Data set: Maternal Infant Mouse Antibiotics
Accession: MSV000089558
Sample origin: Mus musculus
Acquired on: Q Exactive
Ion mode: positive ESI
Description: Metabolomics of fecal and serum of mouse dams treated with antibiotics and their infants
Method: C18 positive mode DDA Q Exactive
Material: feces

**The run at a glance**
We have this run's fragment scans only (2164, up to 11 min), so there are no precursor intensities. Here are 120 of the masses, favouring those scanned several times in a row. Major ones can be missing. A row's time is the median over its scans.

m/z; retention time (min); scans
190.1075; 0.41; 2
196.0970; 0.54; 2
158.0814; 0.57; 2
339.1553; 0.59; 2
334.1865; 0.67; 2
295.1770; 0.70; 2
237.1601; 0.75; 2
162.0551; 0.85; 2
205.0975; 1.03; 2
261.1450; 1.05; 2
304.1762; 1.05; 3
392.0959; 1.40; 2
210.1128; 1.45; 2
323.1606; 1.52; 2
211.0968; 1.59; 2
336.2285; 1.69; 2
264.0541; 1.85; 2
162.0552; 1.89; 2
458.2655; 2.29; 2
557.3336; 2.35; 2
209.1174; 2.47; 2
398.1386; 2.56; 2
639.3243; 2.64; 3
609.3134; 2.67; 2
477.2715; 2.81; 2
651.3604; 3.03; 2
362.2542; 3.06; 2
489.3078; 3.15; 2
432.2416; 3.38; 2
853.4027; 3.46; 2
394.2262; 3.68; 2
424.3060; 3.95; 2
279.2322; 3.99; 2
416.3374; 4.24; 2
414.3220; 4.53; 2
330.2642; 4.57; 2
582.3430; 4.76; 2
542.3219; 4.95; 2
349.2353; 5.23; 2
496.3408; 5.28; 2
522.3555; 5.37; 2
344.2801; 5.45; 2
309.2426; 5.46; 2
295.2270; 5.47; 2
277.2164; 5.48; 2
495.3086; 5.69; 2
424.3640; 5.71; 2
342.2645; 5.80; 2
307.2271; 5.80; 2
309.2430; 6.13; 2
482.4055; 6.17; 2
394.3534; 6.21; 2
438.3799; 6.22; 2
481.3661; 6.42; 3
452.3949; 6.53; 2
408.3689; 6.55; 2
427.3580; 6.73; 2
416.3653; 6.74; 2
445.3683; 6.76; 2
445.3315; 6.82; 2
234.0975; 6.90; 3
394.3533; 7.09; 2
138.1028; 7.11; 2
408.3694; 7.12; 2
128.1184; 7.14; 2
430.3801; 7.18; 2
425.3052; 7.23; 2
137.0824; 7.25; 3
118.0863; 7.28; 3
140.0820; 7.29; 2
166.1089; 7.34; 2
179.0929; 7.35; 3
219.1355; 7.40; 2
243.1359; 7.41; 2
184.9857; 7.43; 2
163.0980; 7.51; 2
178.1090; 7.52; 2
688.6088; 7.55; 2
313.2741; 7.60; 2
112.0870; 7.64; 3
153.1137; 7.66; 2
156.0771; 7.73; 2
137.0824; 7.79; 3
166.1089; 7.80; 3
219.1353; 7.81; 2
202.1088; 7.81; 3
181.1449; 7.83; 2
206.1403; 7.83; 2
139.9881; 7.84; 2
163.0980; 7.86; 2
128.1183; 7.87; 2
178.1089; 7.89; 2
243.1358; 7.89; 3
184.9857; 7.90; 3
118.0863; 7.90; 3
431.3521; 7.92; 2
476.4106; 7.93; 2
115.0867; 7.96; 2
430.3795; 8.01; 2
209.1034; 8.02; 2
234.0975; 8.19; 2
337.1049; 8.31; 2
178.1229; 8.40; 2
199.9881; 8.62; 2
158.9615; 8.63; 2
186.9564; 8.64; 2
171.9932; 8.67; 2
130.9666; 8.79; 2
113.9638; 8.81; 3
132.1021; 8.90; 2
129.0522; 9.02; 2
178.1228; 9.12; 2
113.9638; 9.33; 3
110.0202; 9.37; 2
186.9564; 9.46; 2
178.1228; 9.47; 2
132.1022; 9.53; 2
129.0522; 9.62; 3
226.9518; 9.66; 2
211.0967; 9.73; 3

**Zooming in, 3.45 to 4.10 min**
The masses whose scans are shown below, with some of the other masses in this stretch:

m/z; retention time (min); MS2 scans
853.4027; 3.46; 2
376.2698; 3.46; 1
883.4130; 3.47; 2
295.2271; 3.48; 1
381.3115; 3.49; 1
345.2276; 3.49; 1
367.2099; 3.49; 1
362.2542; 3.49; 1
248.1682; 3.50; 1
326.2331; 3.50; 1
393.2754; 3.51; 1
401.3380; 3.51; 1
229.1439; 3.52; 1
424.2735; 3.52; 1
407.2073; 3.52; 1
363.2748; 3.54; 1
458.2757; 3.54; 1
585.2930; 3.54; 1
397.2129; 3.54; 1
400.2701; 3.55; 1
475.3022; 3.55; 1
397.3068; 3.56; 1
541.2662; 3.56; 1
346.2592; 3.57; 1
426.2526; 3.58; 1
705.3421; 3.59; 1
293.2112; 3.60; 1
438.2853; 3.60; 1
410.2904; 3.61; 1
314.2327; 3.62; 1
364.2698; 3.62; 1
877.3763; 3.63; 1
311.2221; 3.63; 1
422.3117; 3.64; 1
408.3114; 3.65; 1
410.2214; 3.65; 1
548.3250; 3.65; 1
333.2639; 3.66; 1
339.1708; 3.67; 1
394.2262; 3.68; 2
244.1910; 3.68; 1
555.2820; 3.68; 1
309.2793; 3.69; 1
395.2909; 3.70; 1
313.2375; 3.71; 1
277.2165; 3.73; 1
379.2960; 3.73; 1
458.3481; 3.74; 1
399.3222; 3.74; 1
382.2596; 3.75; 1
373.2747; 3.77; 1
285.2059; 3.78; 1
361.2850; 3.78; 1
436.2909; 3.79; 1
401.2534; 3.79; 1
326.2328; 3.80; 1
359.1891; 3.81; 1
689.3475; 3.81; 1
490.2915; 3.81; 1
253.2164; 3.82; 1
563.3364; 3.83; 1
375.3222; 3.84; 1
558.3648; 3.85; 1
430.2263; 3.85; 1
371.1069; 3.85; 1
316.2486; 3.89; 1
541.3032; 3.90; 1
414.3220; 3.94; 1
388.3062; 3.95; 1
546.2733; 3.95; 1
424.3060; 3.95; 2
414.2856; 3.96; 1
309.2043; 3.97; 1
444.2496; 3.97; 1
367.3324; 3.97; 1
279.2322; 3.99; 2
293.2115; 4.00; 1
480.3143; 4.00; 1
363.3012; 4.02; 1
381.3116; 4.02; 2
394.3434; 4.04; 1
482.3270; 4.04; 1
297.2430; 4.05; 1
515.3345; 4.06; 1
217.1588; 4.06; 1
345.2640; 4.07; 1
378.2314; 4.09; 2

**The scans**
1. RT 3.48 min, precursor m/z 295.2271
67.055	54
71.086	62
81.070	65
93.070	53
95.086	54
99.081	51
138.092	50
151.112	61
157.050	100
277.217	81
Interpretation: Mass differences fit H2O to 277.217. By mass alone: 151.112 C10H15O+, 99.081 C6H11O+, 95.086 C7H11+, 93.070 C7H9+, 81.070 C6H9+, 71.086 C5H11+, 67.055 C5H7+.

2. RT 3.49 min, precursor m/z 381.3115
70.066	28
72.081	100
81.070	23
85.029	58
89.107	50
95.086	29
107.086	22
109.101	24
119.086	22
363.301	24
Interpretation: A weak lead: FA 18:3;O2 amide of putrescine, C22H40N2O3, [M+H]+. (p = 0.51).
Peak assignments:
  70.066: C4H8N+
  72.081: C4H10N+
  81.070: C6H9+
  85.029: C4H5O2+
  89.107: C4H13N2+
  95.086: C7H11+
  107.086: C8H11+
  109.101: C8H13+
  119.086: C9H11+
  363.301: C22H39N2O2+ (loss of H2O)

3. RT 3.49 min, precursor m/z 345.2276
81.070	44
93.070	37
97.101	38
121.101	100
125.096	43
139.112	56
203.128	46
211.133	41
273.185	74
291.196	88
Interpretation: Ion C18H33O6+, likely [M+H]+ of C18H32O6; structure open. (p = 0.98).
Peak assignments:
  81.070: C6H9+
  93.070: C7H9+
  97.101: C7H13+
  125.096: C8H13O+
  139.112: C9H15O+
  203.128: C10H19O4+
  211.133: C12H19O3+
  273.185: C18H25O2+
  291.196: C18H27O3+ (loss of 3 H2O)
Candidates for C18H32O6 [M+H]+, with the chance of each:
  13% delta14-9-PhytoF, CCC(O)C=CC(O)C1CC(O)C(CCCCCCCC(=O)O)O1
  8% FA 18:2+4O, CCC(O)C1CC(O)C(C=CC(O)CCCCCCCC(=O)O)O1
  6% delta10-13-PhytoF, CCC1OC(C(O)C=CC(O)CCCCCCCC(=O)O)CC1O
  4% delta14-10-PhytoF, CCC(O)C=CC1OC(C(O)CCCCCCCC(=O)O)CC1O
  69% not listed

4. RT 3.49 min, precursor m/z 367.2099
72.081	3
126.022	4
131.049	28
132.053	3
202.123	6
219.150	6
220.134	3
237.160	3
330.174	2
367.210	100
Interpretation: Appears at about the same time as scan 3, and the two masses fit one molecule, C18H32O6, as [M+H]+ there and [M+Na]+ here. So this ion is probably C18H32NaO6+.
Peak assignments:
  131.049: C9H7O+
  367.210: C18H32NaO6+ precursor

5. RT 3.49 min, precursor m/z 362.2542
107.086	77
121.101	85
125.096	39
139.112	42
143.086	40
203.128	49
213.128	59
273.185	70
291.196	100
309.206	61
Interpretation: Comes out with scan 3, and together they fit one molecule, C18H32O6, as [M+H]+ there and [M+NH4]+ here. The ion is then C18H36NO6+.
Peak assignments:
  107.086: C8H11+
  125.096: C8H13O+
  139.112: C9H15O+
  143.086: C11H11+
  203.128: C10H19O4+
  273.185: C18H25O2+
  291.196: C18H27O3+
  309.206: C18H29O4+ (loss of 2 H2O + NH3)

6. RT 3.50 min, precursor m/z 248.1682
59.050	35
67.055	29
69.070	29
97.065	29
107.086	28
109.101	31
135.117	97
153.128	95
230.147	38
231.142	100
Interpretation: Ion formula C12H26NO2S+; adduct and structure open. (p = 0.98).
Peak assignments:
  59.050: C3H7O+
  67.055: C5H7+
  69.070: C5H9+
  97.065: C6H9O+
  107.086: C8H11+
  109.101: C8H13+
  135.117: C10H15+
  153.128: C10H17O+
  231.142: C12H23O2S+ (loss of NH3)

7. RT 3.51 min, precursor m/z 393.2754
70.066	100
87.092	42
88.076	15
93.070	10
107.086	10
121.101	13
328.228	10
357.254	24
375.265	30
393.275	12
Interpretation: Ion C22H37N2O4+, likely [M+H]+ of C22H36N2O4; structure open. (p = 0.85).
Peak assignments:
  70.066: C4H8N+
  87.092: C4H11N2+
  88.076: C4H10NO+
  93.070: C7H9+
  107.086: C8H11+
  328.228: C21H30NO2+
  357.254: C22H33N2O2+ (loss of 2 H2O)
  375.265: C22H35N2O3+ (loss of H2O)
  393.275: C22H37N2O4+ precursor

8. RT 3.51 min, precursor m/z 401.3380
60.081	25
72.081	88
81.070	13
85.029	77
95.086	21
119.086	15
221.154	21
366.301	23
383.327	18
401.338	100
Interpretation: Ion formula C22H45N2O4+; adduct and structure open. (p = 0.97).
Peak assignments:
  60.081: C3H10N+
  72.081: C4H10N+
  81.070: C6H9+
  85.029: C4H5O2+
  95.086: C7H11+
  119.086: C9H11+
  366.301: C22H40NO3+ (loss of H2O + NH3)
  383.327: C22H43N2O3+ (loss of H2O)
  401.338: C22H45N2O4+ precursor

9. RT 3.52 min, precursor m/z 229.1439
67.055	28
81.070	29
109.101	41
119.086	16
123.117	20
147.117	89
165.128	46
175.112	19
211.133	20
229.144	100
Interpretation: Level 3: C12H20O4 | [M+H]+ | FA 12:2;O2 or isomer. Only the carbons, unsaturation and extra oxygens of the chain are known. Class: fatty acid.
Peak assignments:
  67.055: C5H7+
  81.070: C6H9+
  109.101: C8H13+
  119.086: C9H11+
  123.117: C9H15+
  147.117: C11H15+
  165.128: C11H17O+ (loss of CH2O2 + H2O)
  175.112: C12H15O+ (loss of 3 H2O)
  229.144: C12H21O4+ precursor

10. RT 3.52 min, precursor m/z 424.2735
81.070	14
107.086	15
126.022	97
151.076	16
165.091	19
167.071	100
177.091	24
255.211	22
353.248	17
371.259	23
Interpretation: By mass alone: 167.071 C9H11O3+, 165.091 C10H13O2+, 151.076 C9H11O2+, 107.086 C8H11+, 81.070 C6H9+. Tentative formulas, best first: C20H42NO6S+, score 0.21.

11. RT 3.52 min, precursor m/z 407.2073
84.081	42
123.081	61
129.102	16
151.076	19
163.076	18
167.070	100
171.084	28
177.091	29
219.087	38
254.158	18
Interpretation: By mass alone: 167.070 C9H11O3+, 151.076 C9H11O2+, 129.102 C6H13N2O+, 123.081 C8H11O+, 84.081 C5H10N+. Commonly read as 84.081 (lysine or pipecolate immonium), though other structures fit.

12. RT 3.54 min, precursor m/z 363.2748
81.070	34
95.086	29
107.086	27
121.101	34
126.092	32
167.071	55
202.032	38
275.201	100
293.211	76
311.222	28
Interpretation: Best ion formula, uncertain: C19H39O6+. (p = 0.53).
Peak assignments:
  81.070: C6H9+
  95.086: C7H11+
  107.086: C8H11+
  167.071: C9H11O3+
  275.201: C18H27O2+
  293.211: C18H29O3+
  311.222: C18H31O4+

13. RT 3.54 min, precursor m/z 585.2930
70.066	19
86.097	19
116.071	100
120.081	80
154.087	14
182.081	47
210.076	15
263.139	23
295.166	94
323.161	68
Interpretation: Ion C30H41N4O8+, likely [M+H]+ of C30H40N4O8; structure open. (p = 0.77).
Peak assignments:
  70.066: C4H8N+
  86.097: C5H12N+
  116.071: C5H10NO2+
  120.081: C8H10N+
  154.087: C8H12NO2+
  182.081: C9H12NO3+
  210.076: C10H12NO4+
  263.139: C14H19N2O3+
  295.166: C15H23N2O4+
  323.161: C16H23N2O5+

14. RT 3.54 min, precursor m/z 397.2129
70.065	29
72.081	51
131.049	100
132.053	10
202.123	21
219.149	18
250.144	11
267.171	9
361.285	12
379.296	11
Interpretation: Ion C23H29N2O4+, likely [M+H]+ of C23H28N2O4; structure open. (p = 0.86).
Peak assignments:
  70.065: C4H8N+
  72.081: C4H10N+
  131.049: C9H7O+
  202.123: C13H16NO+
  219.149: C13H19N2O+
  250.144: C14H20NO3+
  267.171: C14H23N2O3+
Candidates for C23H28N2O4 [M+H]+, with the chance of each:
  18% COc1cc(CCC(=O)NCCCCNC(=O)C=Cc2ccccc2)ccc1O (in silico)
  82% not listed

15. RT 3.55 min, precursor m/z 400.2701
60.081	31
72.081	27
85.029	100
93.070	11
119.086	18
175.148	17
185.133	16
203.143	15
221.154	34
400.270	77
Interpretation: Lipid: CAR 14:2;O2 (C21H37NO6, [M+H]+).
Peak assignments:
  60.081: C3H10N+
  72.081: C4H10N+
  85.029: C4H5O2+
  93.070: C7H9+
  119.086: C9H11+
  175.148: C13H19+
  185.133: C14H17+
  203.143: C14H19O+
  221.154: C14H21O2+
  400.270: C21H38NO6+ precursor

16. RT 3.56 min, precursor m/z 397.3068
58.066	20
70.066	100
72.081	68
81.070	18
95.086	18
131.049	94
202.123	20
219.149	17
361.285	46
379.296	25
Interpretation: Ion C22H41N2O4+, likely [M+H]+ of C22H40N2O4; structure open. (p = 0.78).
Peak assignments:
  58.066: C3H8N+
  70.066: C4H8N+
  72.081: C4H10N+
  81.070: C6H9+
  95.086: C7H11+
  131.049: C9H7O+
  202.123: C13H16NO+
  361.285: C22H37N2O2+ (loss of 2 H2O)
  379.296: C22H39N2O3+ (loss of H2O)

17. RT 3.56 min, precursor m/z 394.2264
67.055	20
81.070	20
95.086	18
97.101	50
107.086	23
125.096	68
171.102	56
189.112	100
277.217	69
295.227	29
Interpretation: Ion C18H36NO6S+, likely [M+NH4]+ of C18H32O6S; structure open. This scan alone may not settle the call. (p = 0.85).
Peak assignments:
  67.055: C5H7+
  81.070: C6H9+
  95.086: C7H11+
  97.101: C7H13+
  107.086: C8H11+
  125.096: C8H13O+
  171.102: C9H15O3+
  189.112: C9H17O4+
  295.227: C18H31O3+

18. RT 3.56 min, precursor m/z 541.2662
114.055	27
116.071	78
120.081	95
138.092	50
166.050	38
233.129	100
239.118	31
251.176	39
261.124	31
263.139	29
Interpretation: By mass alone: 138.092 C8H12NO+, 120.081 C8H10N+, 116.071 C5H10NO2+, 114.055 C5H8NO2+. Commonly read as 120.081 (phenylalanine immonium), though other structures fit. Tentative formulas, best first: C28H37N4O7+, score 0.26.

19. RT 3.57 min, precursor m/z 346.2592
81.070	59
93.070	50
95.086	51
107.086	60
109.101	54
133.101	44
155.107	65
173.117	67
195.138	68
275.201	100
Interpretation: Ion C18H36NO5+, likely [M+NH4]+ of C18H32O5; structure open. (p = 0.99). Likely class: Fatty Acyls.
Peak assignments:
  81.070: C6H9+
  93.070: C7H9+
  95.086: C7H11+
  107.086: C8H11+
  109.101: C8H13+
  133.101: C10H13+
  155.107: C9H15O2+
  173.117: C9H17O3+
  275.201: C18H27O2+

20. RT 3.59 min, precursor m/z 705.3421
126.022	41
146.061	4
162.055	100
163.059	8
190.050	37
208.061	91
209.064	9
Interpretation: Tentative formulas, best first: C36H53N2O10S+, score 0.09.

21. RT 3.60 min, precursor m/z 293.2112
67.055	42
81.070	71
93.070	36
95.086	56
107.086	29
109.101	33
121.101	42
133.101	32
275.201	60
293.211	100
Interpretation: Comes out with scan 19, and together they fit one molecule, C18H32O5, as [M+NH4]+ there and [M+H-2H2O]+ here. So this ion is probably C18H29O3+.
Peak assignments:
  67.055: C5H7+
  81.070: C6H9+
  93.070: C7H9+
  95.086: C7H11+
  107.086: C8H11+
  109.101: C8H13+
  133.101: C10H13+
  275.201: C18H27O2+ (loss of H2O)
  293.211: C18H29O3+ precursor

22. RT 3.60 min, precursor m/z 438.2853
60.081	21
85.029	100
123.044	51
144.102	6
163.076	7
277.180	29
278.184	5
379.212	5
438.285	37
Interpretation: [M+H]+ of CAR 17:4;O2, C24H39NO6 (rule-based lipid annotation).
Peak assignments:
  60.081: C3H10N+
  85.029: C4H5O2+
  123.044: C7H7O2+
  144.102: C7H14NO2+
  163.076: C10H11O2+
  277.180: C17H25O3+
  379.212: C21H31O6+ (loss of C3H9N)
  438.285: C24H40NO6+ precursor

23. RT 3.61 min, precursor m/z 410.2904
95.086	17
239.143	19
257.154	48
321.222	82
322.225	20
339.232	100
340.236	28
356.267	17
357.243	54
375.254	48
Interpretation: Ion C23H40NO5+, likely [M+NH4]+ of C23H36O5; structure open. (p = 0.94). Likely class: Steroids and steroid derivatives.
Peak assignments:
  95.086: C7H11+
  321.222: C23H29O+
  339.232: C23H31O2+
  357.243: C23H33O3+ (loss of 2 H2O + NH3)
  375.254: C23H35O4+ (loss of H2O + NH3)
Candidates for C23H36O5 [M+NH4]+, with the chance of each:
  25% CC(CC(=O)O)C1CCC2C3C(=O)CC4CC(O)CCC4(C)C3CC(O)C12C
  7% CC12CCC(O)CC1CC(=O)C1C2CC(O)C2(C)C(CCCC(=O)O)CCC12
  6% CCCC1(C(O)CC=CC2C(O)CC(=O)C2CC=CCCCC(=O)O)CCC1
  3% CC(CCC(=O)O)C1CCC2C3C(O)CC4CC(O)CCC4(C)C3CC3OC312
  59% not listed

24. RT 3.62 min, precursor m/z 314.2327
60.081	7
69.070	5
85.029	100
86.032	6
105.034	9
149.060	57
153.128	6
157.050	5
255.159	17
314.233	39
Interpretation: CAR 10:1, C17H31NO4, [M+H]+; acylcarnitine by its class-specific fragments.
Peak assignments:
  60.081: C3H10N+
  69.070: C5H9+
  85.029: C4H5O2+
  105.034: C7H5O+
  149.060: C9H9O2+
  153.128: C10H17O+
  157.050: C7H9O4+
  255.159: C14H23O4+ (loss of C3H9N)
  314.233: C17H32NO4+ precursor

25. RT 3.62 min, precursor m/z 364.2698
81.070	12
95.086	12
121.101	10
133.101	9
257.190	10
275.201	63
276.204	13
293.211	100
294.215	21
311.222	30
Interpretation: Ion C18H38NO6+, likely [M+NH4]+ of C18H34O6; structure open. (p = 0.97). Likely class: Fatty Acyls.
Peak assignments:
  81.070: C6H9+
  95.086: C7H11+
  133.101: C10H13+
  275.201: C18H27O2+
  293.211: C18H29O3+
  311.222: C18H31O4+ (loss of 2 H2O + NH3)
Candidates for C18H34O6 [M+NH4]+, with the chance of each:
  46% Phloionic acid, O=C(O)CCCCCCCC(O)C(O)CCCCCCCC(=O)O
  54% not listed

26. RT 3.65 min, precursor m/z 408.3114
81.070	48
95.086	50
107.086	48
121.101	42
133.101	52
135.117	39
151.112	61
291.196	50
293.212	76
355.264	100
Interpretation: Ion formula C24H42NO4+; adduct and structure open. (p = 0.93).
Peak assignments:
  81.070: C6H9+
  95.086: C7H11+
  107.086: C8H11+
  133.101: C10H13+
  135.117: C10H15+
  151.112: C10H15O+
  291.196: C18H27O3+
  293.212: C18H29O3+
  355.264: C24H35O2+ (loss of 2 H2O + NH3)

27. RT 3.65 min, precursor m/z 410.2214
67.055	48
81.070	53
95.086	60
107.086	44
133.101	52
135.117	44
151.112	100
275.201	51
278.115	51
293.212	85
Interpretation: Best ion formula, uncertain: C18H36NO7S+. (p = 0.78).
Peak assignments:
  67.055: C5H7+
  81.070: C6H9+
  95.086: C7H11+
  107.086: C8H11+
  133.101: C10H13+
  135.117: C10H15+
  151.112: C10H15O+

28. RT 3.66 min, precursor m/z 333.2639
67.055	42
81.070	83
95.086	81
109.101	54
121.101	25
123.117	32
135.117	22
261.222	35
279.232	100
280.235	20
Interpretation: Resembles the [M+H]+ spectrum of 13,14-dihydro Prostaglandin F1-alpha (CCCCCC(O)CCC1C(O)CC(O)C1CCCCCCC(=O)O, m/z 359.2792); the precursor differs by -C2H2. That gives C18H36O5 ([M+H]+). Probably C2H2 fewer; the site is not known. Treat the relationship as a lead only.
Peak assignments:
  67.055: C5H7+
  81.070: C6H9+
  95.086: C7H11+
  109.101: C8H13+
  123.117: C9H15+
  135.117: C10H15+
  261.222: C18H29O+
  279.232: C18H31O2+ (loss of 3 H2O)

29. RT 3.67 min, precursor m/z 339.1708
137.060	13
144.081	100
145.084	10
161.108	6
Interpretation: Ion C20H23N2O3+, likely [M+H]+ of C20H22N2O3; structure open. (p = 0.99).
Peak assignments:
  137.060: C8H9O2+
  144.081: C10H10N+
  161.108: C10H13N2+
Candidates for C20H22N2O3 [M+H]+, with the chance of each:
  22% COc1cc(CCC(=O)NCCc2c[nH]c3ccccc23)ccc1O (in silico)
  78% not listed

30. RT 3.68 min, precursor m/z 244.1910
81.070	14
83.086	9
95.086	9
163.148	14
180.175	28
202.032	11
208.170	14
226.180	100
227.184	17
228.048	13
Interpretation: Ion C13H26NO3+, likely [M+H]+ of C13H25NO3; structure open. (p = 0.96). Likely class: Fatty Acyls.
Peak assignments:
  81.070: C6H9+
  83.086: C6H11+
  95.086: C7H11+
  163.148: C12H19+
  180.175: C12H22N+ (loss of CH2O2 + H2O)
  208.170: C13H22NO+ (loss of 2 H2O)
  226.180: C13H24NO2+ (loss of H2O)
Candidates for C13H25NO3 [M+H]+, with the chance of each:
  21% 13-amino-13-oxotridecanoic acid, NC(=O)CCCCCCCCCCCC(=O)O (in silico)
  79% not listed

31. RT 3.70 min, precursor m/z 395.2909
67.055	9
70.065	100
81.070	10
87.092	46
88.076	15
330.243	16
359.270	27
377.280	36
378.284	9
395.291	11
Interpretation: Ion C22H39N2O4+, likely [M+H]+ of C22H38N2O4; structure open. (p = 0.84).
Peak assignments:
  67.055: C5H7+
  70.065: C4H8N+
  81.070: C6H9+
  87.092: C4H11N2+
  88.076: C4H10NO+
  330.243: C21H32NO2+
  359.270: C22H35N2O2+ (loss of 2 H2O)
  377.280: C22H37N2O3+ (loss of H2O)
  395.291: C22H39N2O4+ precursor

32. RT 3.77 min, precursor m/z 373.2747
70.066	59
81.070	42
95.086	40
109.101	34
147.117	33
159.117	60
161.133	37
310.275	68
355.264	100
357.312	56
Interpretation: Mass differences fit H2O to 355.264. By mass alone: 161.133 C12H17+, 159.117 C12H15+, 147.117 C11H15+, 109.101 C8H13+, 95.086 C7H11+, 81.070 C6H9+, 70.066 C4H8N+. Commonly read as 70.066 (proline immonium), though other structures fit.

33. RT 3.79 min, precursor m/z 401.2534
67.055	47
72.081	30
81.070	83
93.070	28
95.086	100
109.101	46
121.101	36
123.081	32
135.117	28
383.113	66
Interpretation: By mass alone: 135.117 C10H15+, 123.081 C8H11O+, 109.101 C8H13+, 95.086 C7H11+, 93.070 C7H9+, 81.070 C6H9+, 72.081 C4H10N+, 67.055 C5H7+.

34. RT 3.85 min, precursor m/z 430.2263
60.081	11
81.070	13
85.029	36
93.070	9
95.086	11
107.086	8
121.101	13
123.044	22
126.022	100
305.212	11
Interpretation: Tentative formulas, best first: C21H36NO6S+, score 0.83. Assuming C21H36NO6S+: assigned product ions: 305.212 C19H29O3+, 126.022 C2H8NO3S+, 123.044 C7H7O2+, 107.086 C8H11+, 95.086 C7H11+, 93.070 C7H9+, 85.029 C4H5O2+, 81.070 C6H9+, 60.081 C3H10N+. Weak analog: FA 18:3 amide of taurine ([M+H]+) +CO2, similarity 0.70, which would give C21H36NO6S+.

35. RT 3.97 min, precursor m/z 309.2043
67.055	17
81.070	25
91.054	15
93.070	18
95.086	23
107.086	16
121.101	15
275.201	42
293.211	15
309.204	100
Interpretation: By mass alone: 107.086 C8H11+, 95.086 C7H11+, 93.070 C7H9+, 91.054 C7H7+, 81.070 C6H9+, 67.055 C5H7+. Commonly read as 91.054 (benzyl or tropylium), though other structures fit.

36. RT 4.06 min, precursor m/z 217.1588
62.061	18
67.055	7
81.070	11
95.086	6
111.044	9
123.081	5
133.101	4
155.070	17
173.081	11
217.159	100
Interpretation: Best ion formula, uncertain: C15H21O+.

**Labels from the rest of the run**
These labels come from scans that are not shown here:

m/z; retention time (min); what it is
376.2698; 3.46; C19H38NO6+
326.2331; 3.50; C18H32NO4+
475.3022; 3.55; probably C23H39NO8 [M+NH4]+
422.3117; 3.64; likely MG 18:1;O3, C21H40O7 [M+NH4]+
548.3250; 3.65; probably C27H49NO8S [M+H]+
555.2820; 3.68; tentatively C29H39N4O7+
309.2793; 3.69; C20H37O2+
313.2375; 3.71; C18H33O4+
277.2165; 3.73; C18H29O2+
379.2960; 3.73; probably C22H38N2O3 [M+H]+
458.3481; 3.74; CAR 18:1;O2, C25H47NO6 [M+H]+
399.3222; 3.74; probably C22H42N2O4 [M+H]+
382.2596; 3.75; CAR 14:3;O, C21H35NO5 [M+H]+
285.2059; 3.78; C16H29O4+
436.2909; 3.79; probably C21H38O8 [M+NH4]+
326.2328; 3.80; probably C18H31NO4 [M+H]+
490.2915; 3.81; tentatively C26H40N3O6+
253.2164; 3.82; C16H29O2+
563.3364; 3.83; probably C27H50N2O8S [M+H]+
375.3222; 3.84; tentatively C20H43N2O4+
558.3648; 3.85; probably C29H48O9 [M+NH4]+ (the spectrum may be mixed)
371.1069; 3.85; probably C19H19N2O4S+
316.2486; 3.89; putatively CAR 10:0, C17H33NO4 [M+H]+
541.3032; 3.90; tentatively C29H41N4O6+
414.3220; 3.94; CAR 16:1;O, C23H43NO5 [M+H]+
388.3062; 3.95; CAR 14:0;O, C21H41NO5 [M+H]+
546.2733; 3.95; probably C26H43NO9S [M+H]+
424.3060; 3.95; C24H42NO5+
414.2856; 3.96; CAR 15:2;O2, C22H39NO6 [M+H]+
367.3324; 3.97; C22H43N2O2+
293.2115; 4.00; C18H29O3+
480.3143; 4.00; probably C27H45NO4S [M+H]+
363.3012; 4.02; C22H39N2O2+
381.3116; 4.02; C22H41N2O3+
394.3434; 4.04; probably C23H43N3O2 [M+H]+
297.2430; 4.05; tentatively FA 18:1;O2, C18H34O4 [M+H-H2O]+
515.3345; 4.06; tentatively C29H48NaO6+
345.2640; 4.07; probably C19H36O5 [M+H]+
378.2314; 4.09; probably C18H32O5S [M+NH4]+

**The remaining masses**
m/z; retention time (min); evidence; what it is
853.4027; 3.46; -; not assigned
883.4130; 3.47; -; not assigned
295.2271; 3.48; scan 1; not assigned
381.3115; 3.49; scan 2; tentatively FA 18:3;O2 amide of putrescine, C22H40N2O3 [M+H]+
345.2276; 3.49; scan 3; probably C18H32O6 [M+H]+
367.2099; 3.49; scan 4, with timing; probably [M+Na]+ of the molecule that gives 345.2276 (C18H32O6)
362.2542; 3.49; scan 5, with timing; probably [M+NH4]+ of the molecule that gives 345.2276 (C18H32O6)
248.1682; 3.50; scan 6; C12H26NO2S+
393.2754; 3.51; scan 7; probably C22H36N2O4 [M+H]+
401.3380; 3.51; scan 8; C22H45N2O4+
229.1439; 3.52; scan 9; tentatively FA 12:2;O2 or an isomer, C12H20O4 [M+H]+
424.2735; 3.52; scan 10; not assigned
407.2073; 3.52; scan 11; not assigned
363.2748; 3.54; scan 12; tentatively C19H39O6+
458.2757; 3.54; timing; probably [M+H]+ of the molecule that gives 475.3022 (C23H39NO8)
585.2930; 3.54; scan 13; probably C30H40N4O8 [M+H]+
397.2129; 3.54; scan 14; probably C23H28N2O4 [M+H]+
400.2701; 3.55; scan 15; CAR 14:2;O2, C21H37NO6 [M+H]+
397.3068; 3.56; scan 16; probably C22H40N2O4 [M+H]+
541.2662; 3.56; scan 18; not assigned
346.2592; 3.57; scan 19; probably C18H32O5 [M+NH4]+
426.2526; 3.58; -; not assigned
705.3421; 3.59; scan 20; not assigned
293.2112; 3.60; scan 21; C18H29O3+
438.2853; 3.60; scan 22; CAR 17:4;O2, C24H39NO6 [M+H]+
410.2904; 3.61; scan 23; probably C23H36O5 [M+NH4]+
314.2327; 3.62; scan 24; CAR 10:1, C17H31NO4 [M+H]+
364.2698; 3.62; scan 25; probably C18H34O6 [M+NH4]+
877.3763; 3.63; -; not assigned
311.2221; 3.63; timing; probably [M+H-2H2O]+ of the molecule that gives 364.2698 (C18H34O6)
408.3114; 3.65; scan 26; C24H42NO4+
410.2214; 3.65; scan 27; tentatively C18H36NO7S+
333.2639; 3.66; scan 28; probably C18H36O5 [M+H]+
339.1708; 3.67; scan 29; probably C20H22N2O3 [M+H]+
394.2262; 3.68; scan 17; probably C18H32O6S [M+NH4]+
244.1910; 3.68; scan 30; probably C13H25NO3 [M+H]+
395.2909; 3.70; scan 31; probably C22H38N2O4 [M+H]+
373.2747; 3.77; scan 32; not assigned
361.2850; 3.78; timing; probably [M+H-H2O]+ of the molecule that gives 379.2960 (C22H38N2O3)
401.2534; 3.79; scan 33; not assigned
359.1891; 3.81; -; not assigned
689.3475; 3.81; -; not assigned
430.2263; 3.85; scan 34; not assigned
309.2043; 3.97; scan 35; not assigned
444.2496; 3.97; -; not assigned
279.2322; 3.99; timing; probably [M+H-2H2O]+ of the molecule that gives 297.2430 (tentatively FA 18:1;O2)
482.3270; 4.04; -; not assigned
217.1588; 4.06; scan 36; tentatively C15H21O+

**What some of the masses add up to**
- At 3.49 min, 3 masses probably come from one molecule, C18H32O6: 345.2276 [M+H]+, 367.2099 [M+Na]+ and 362.2542 [M+NH4]+.
- At 3.55 min, 2 masses probably come from one molecule, C23H39NO8: 475.3022 [M+NH4]+ and 458.2757 [M+H]+.
- At 3.62 min, 2 masses probably come from one molecule, C18H34O6: 364.2698 [M+NH4]+ and 311.2221 [M+H-2H2O]+.
- At 3.73 min, 2 masses probably come from one molecule, C22H38N2O3: 379.2960 [M+H]+ and 361.2850 [M+H-H2O]+.
- At 4.05 min, 2 masses probably come from one molecule, tentatively FA 18:1;O2 (C18H34O4): 297.2430 [M+H-H2O]+ and 279.2322 [M+H-2H2O]+.